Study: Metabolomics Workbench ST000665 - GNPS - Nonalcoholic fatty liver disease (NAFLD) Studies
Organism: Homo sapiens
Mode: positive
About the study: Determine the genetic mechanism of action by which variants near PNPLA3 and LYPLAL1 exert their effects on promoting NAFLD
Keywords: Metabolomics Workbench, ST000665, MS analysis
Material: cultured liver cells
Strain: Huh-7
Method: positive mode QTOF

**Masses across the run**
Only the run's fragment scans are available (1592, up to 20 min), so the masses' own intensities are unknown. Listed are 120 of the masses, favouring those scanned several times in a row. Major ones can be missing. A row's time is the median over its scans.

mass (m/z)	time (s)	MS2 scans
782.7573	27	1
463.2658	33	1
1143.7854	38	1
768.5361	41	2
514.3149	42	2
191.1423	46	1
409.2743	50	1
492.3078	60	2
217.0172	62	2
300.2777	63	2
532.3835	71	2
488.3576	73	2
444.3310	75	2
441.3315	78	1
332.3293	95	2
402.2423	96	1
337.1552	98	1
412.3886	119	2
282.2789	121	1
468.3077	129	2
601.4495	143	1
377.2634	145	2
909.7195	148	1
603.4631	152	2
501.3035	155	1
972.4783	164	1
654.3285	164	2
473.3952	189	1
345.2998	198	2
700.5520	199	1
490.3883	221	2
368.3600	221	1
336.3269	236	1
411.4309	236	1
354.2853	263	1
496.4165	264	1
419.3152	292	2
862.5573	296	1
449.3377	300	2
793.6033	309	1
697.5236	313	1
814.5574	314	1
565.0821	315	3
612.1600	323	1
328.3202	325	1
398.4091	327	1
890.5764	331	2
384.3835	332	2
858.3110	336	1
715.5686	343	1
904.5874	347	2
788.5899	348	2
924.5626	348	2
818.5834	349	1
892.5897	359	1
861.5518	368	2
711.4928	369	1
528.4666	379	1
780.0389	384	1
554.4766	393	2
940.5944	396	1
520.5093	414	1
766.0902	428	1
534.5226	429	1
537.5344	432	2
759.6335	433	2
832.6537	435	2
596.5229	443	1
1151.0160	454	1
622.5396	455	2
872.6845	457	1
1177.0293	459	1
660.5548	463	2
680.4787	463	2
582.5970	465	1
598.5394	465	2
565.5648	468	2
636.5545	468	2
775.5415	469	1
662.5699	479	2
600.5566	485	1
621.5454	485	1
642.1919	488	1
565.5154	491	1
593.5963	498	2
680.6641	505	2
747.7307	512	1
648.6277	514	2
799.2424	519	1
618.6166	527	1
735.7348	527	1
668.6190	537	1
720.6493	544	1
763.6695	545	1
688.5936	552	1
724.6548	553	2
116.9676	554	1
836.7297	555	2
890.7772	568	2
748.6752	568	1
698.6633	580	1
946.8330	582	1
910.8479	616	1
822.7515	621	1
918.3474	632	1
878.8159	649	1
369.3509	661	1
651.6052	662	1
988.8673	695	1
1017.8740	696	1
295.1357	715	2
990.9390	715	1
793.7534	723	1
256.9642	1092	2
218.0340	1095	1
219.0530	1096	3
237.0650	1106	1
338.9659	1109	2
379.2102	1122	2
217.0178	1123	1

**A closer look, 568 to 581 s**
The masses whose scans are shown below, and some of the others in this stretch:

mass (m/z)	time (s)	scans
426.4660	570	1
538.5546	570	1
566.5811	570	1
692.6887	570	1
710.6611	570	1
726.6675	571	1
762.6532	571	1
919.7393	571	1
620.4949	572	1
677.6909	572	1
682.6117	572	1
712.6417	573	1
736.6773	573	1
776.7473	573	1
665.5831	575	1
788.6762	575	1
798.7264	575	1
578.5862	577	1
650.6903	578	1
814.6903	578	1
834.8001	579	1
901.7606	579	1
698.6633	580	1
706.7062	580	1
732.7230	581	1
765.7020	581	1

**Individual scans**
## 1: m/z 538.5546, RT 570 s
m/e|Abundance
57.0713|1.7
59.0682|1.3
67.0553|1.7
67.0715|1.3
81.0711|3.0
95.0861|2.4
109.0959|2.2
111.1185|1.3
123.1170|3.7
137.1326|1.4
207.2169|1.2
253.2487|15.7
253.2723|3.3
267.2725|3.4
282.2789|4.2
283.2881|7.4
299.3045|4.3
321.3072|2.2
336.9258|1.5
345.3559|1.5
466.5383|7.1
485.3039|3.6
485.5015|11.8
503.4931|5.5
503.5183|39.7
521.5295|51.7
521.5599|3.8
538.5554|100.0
Ion formula probably C35H72NO2+.
Fragment ions: 95.0861: C7H11+ | 123.1170: C9H15+ | 282.2789: C18H36NO+ | 503.5183: C35H67O+ loss of H2O + NH3 | 521.5295: C35H69O2+ loss of NH3 | 538.5554: C35H72NO2+ precursor

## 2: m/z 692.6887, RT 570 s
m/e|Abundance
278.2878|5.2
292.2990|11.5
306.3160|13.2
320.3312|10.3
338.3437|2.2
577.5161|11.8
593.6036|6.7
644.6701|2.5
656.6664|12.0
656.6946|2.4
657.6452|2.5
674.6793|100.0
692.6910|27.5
[M+H]+ of Cer 45:1;O2, C45H89NO3.
Fragment ions: 292.2990: C20H38N+ | 306.3160: C21H40N+ | 320.3312: C22H42N+ | 593.6036: C43H77+ | 656.6664: C45H86NO+ loss of 2 H2O | 674.6793: C45H88NO2+ loss of H2O | 692.6910: C45H90NO3+ precursor

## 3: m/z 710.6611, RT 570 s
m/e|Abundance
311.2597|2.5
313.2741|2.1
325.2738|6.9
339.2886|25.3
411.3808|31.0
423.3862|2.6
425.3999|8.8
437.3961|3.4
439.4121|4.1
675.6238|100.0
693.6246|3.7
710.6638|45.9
DG 18:1_23:0, C44H84O5, [M+NH4]+; diacylglycerol by its class-specific fragments.
Fragment ions: 325.2738: C20H37O3+ | 339.2886: C21H39O3+ | 411.3808: C26H51O3+ | 425.3999: C27H53O3+ | 439.4121: C28H55O3+ | 710.6638: C44H88NO5+ precursor

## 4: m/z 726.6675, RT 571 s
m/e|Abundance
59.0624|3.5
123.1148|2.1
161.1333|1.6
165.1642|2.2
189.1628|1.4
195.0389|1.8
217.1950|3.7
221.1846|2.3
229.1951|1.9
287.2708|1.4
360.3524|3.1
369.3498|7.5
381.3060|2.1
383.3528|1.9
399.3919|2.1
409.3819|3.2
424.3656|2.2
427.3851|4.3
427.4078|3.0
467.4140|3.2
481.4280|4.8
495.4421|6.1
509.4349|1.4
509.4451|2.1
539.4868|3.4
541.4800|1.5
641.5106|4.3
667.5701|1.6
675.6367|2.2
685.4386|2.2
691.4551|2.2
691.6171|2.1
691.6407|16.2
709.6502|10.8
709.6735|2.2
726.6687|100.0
Low-mass fragments fit 165.1642 C12H21+, 161.1333 C12H17+.

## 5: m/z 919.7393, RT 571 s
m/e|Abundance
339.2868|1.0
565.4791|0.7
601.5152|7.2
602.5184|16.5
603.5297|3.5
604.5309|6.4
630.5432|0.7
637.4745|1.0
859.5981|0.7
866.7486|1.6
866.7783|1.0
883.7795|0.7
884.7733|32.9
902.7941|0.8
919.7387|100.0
Ion formula probably C57H100NaO7+. This ion alone may not settle the call.

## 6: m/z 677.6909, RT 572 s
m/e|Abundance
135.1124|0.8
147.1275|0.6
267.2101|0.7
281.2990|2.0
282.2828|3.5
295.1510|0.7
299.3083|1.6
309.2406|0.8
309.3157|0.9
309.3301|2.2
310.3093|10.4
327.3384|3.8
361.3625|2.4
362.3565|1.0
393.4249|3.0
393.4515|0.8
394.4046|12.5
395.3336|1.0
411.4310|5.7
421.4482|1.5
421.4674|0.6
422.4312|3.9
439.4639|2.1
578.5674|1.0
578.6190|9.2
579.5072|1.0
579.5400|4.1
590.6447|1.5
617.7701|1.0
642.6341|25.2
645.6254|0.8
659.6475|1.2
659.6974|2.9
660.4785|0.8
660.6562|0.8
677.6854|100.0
Ranked ion formulas (unconfirmed): C44H89N2O2+ 0.17.

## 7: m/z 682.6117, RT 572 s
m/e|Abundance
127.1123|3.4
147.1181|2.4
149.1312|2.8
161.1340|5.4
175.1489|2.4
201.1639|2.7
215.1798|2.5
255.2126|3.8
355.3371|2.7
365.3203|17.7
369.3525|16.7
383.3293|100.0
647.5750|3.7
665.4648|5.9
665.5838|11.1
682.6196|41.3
Composition C45H80NO3+; not identified further.
Fragment ions: 365.3203: C27H41+ | 369.3525: C27H45+ | 383.3293: C27H43O+ | 665.5838: C45H77O3+ loss of NH3 | 682.6196: C45H80NO3+ precursor

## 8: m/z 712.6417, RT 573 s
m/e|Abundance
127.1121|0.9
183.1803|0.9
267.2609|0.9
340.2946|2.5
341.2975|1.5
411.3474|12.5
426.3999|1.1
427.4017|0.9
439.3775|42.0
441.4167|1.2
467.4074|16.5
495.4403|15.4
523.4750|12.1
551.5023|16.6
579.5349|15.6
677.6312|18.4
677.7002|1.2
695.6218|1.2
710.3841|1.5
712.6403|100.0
Composition C43H86NO6+; not identified further.
Fragment ions: 411.3474: C25H47O4+ | 439.3775: C27H51O4+ | 467.4074: C29H55O4+ | 495.4403: C31H59O4+ | 523.4750: C33H63O4+ loss of C10H23NO2 | 551.5023: C35H67O4+ loss of C8H19NO2 | 579.5349: C37H71O4+ loss of C6H15NO2 | 712.6403: C43H86NO6+ precursor

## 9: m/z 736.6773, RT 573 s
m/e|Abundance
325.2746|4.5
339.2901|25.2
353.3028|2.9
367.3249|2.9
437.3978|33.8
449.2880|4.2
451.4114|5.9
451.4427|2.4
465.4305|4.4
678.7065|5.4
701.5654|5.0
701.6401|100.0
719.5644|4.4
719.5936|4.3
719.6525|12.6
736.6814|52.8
Fragments are those of a diacylglycerol. Mass fits DG 18:1_25:1, C46H86O5, as [M+NH4]+.
Fragment ions: 325.2746: C20H37O3+ | 339.2901: C21H39O3+ | 437.3978: C28H53O3+ | 465.4305: C30H57O3+ | 701.6401: C46H85O4+ loss of H2O + NH3 | 719.6525: C46H87O5+ loss of NH3 | 736.6814: C46H90NO5+ precursor

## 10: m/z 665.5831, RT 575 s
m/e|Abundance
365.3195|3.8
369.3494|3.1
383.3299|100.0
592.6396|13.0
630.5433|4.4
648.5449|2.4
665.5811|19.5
C45H77O3+; most likely C45H76O3 as [M+H]+. No structure assigned.
Fragment ions: 383.3299: C27H43O+ | 665.5811: C45H77O3+ precursor
Chance of each structure for C45H76O3 [M+H]+: CCCCCCCCC=CCCCCCCCC(=O)OC1CCC2(C)C(=CC(=O)C3C2CCC2(C)C(C(C)CCCC(C)C)CCC32)C1 12% | CCCCCCCCC=CCCCCCCCC(=O)OC1CCC2(C)C(CCC3=C4C(=O)CC(C(C)CCCC(C)C)C4(C)CCC32)C1 7% | other 81%

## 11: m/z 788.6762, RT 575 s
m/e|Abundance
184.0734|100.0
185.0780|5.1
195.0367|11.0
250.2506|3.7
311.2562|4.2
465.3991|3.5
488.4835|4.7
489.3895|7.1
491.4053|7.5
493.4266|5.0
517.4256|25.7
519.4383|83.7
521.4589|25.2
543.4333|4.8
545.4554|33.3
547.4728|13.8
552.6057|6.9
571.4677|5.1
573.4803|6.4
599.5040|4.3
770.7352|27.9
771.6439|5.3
triacylglycerol; TG 46:4; C49H86O6; [M+NH4]+. Only the total of carbons and double bonds is known.
Fragment ions: 311.2562: C19H35O3+ | 488.4835: C33H62NO+ | 493.4266: C31H57O4+ | 517.4256: C33H57O4+ | 519.4383: C33H59O4+ | 521.4589: C33H61O4+ | 545.4554: C35H61O4+ | 547.4728: C35H63O4+ | 552.6057: C37H78NO+ | 599.5040: C39H67O4+ loss of C10H23NO2

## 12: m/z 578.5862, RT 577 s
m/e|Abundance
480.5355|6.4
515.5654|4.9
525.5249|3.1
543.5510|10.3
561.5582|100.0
Composition C38H76NO2+; not identified further.
Fragment ions: 543.5510: C38H71O+ loss of H2O + NH3 | 561.5582: C38H73O2+ loss of NH3

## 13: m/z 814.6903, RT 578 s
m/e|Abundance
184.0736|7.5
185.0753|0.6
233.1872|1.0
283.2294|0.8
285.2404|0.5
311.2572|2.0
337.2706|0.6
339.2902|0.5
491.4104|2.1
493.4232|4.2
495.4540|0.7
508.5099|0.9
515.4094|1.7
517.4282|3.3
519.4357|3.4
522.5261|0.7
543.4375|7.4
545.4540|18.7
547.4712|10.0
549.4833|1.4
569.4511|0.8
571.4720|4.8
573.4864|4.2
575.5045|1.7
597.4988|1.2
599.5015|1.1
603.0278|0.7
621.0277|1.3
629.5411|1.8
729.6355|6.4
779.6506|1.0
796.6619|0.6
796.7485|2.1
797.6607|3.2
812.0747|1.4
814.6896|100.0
triacylglycerol; TG 48:5; C51H88O6; [M+NH4]+.
Fragment ions: 311.2572: C19H35O3+ | 491.4104: C31H55O4+ | 493.4232: C31H57O4+ | 508.5099: C33H66NO2+ | 515.4094: C33H55O4+ | 517.4282: C33H57O4+ | 543.4375: C35H59O4+ | 545.4540: C35H61O4+ | 547.4712: C35H63O4+ | 571.4720: C37H63O4+ | 573.4864: C37H65O4+ | 575.5045: C37H67O4+ | 599.5015: C39H67O4+ | 729.6355: C47H85O5+ loss of C4H7NO | 779.6506: C51H87O5+ loss of H2O + NH3 | 797.6607: C51H89O6+ loss of NH3 | 814.6896: C51H92NO6+ precursor

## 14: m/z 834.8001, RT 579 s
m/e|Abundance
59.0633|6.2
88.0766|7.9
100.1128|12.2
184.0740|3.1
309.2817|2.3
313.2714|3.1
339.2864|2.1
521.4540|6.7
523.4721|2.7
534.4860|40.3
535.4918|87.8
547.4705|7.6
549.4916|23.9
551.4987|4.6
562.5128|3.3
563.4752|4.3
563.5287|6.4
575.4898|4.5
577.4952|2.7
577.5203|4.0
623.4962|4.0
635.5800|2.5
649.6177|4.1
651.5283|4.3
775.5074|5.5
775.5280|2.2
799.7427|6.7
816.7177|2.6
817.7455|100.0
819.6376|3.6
Low-mass fragments fit 100.1128 C6H14N+, 88.0766 C4H10NO+.

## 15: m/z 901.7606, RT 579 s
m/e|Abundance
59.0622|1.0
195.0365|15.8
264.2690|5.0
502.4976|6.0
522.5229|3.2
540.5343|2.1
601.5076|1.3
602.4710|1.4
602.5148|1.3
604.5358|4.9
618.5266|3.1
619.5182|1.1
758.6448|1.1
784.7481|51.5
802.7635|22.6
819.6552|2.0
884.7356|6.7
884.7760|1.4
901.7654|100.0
Ion formula probably C55H101N2O7+. This ion alone may not settle the call.

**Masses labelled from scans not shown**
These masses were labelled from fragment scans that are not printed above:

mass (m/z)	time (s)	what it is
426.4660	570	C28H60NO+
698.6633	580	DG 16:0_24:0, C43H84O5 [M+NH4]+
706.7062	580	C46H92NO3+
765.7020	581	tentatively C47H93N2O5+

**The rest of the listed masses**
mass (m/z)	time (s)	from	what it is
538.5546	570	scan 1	tentatively C35H72NO2+
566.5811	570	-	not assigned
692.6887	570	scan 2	Cer 45:1;O2, C45H89NO3 [M+H]+
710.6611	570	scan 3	DG 18:1_23:0, C44H84O5 [M+NH4]+
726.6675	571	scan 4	not assigned
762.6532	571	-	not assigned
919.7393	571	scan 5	tentatively C57H100NaO7+
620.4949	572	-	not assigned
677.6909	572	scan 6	not assigned
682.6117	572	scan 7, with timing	probably [M+NH4]+ of the molecule that gives 665.5831 (C45H76O3)
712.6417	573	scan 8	C43H86NO6+
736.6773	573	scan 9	DG 18:1_25:1, C46H86O5 [M+NH4]+
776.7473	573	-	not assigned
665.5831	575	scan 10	probably C45H76O3 [M+H]+
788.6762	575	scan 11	TG 46:4, C49H86O6 [M+NH4]+
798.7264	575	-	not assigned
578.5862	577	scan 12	C38H76NO2+
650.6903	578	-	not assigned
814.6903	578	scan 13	TG 48:5, C51H88O6 [M+NH4]+
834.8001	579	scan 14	not assigned
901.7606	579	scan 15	tentatively C55H101N2O7+
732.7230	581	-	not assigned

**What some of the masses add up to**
- At 575 s, 2 masses probably come from one molecule, C45H76O3: 665.5831 [M+H]+ and 682.6117 [M+NH4]+.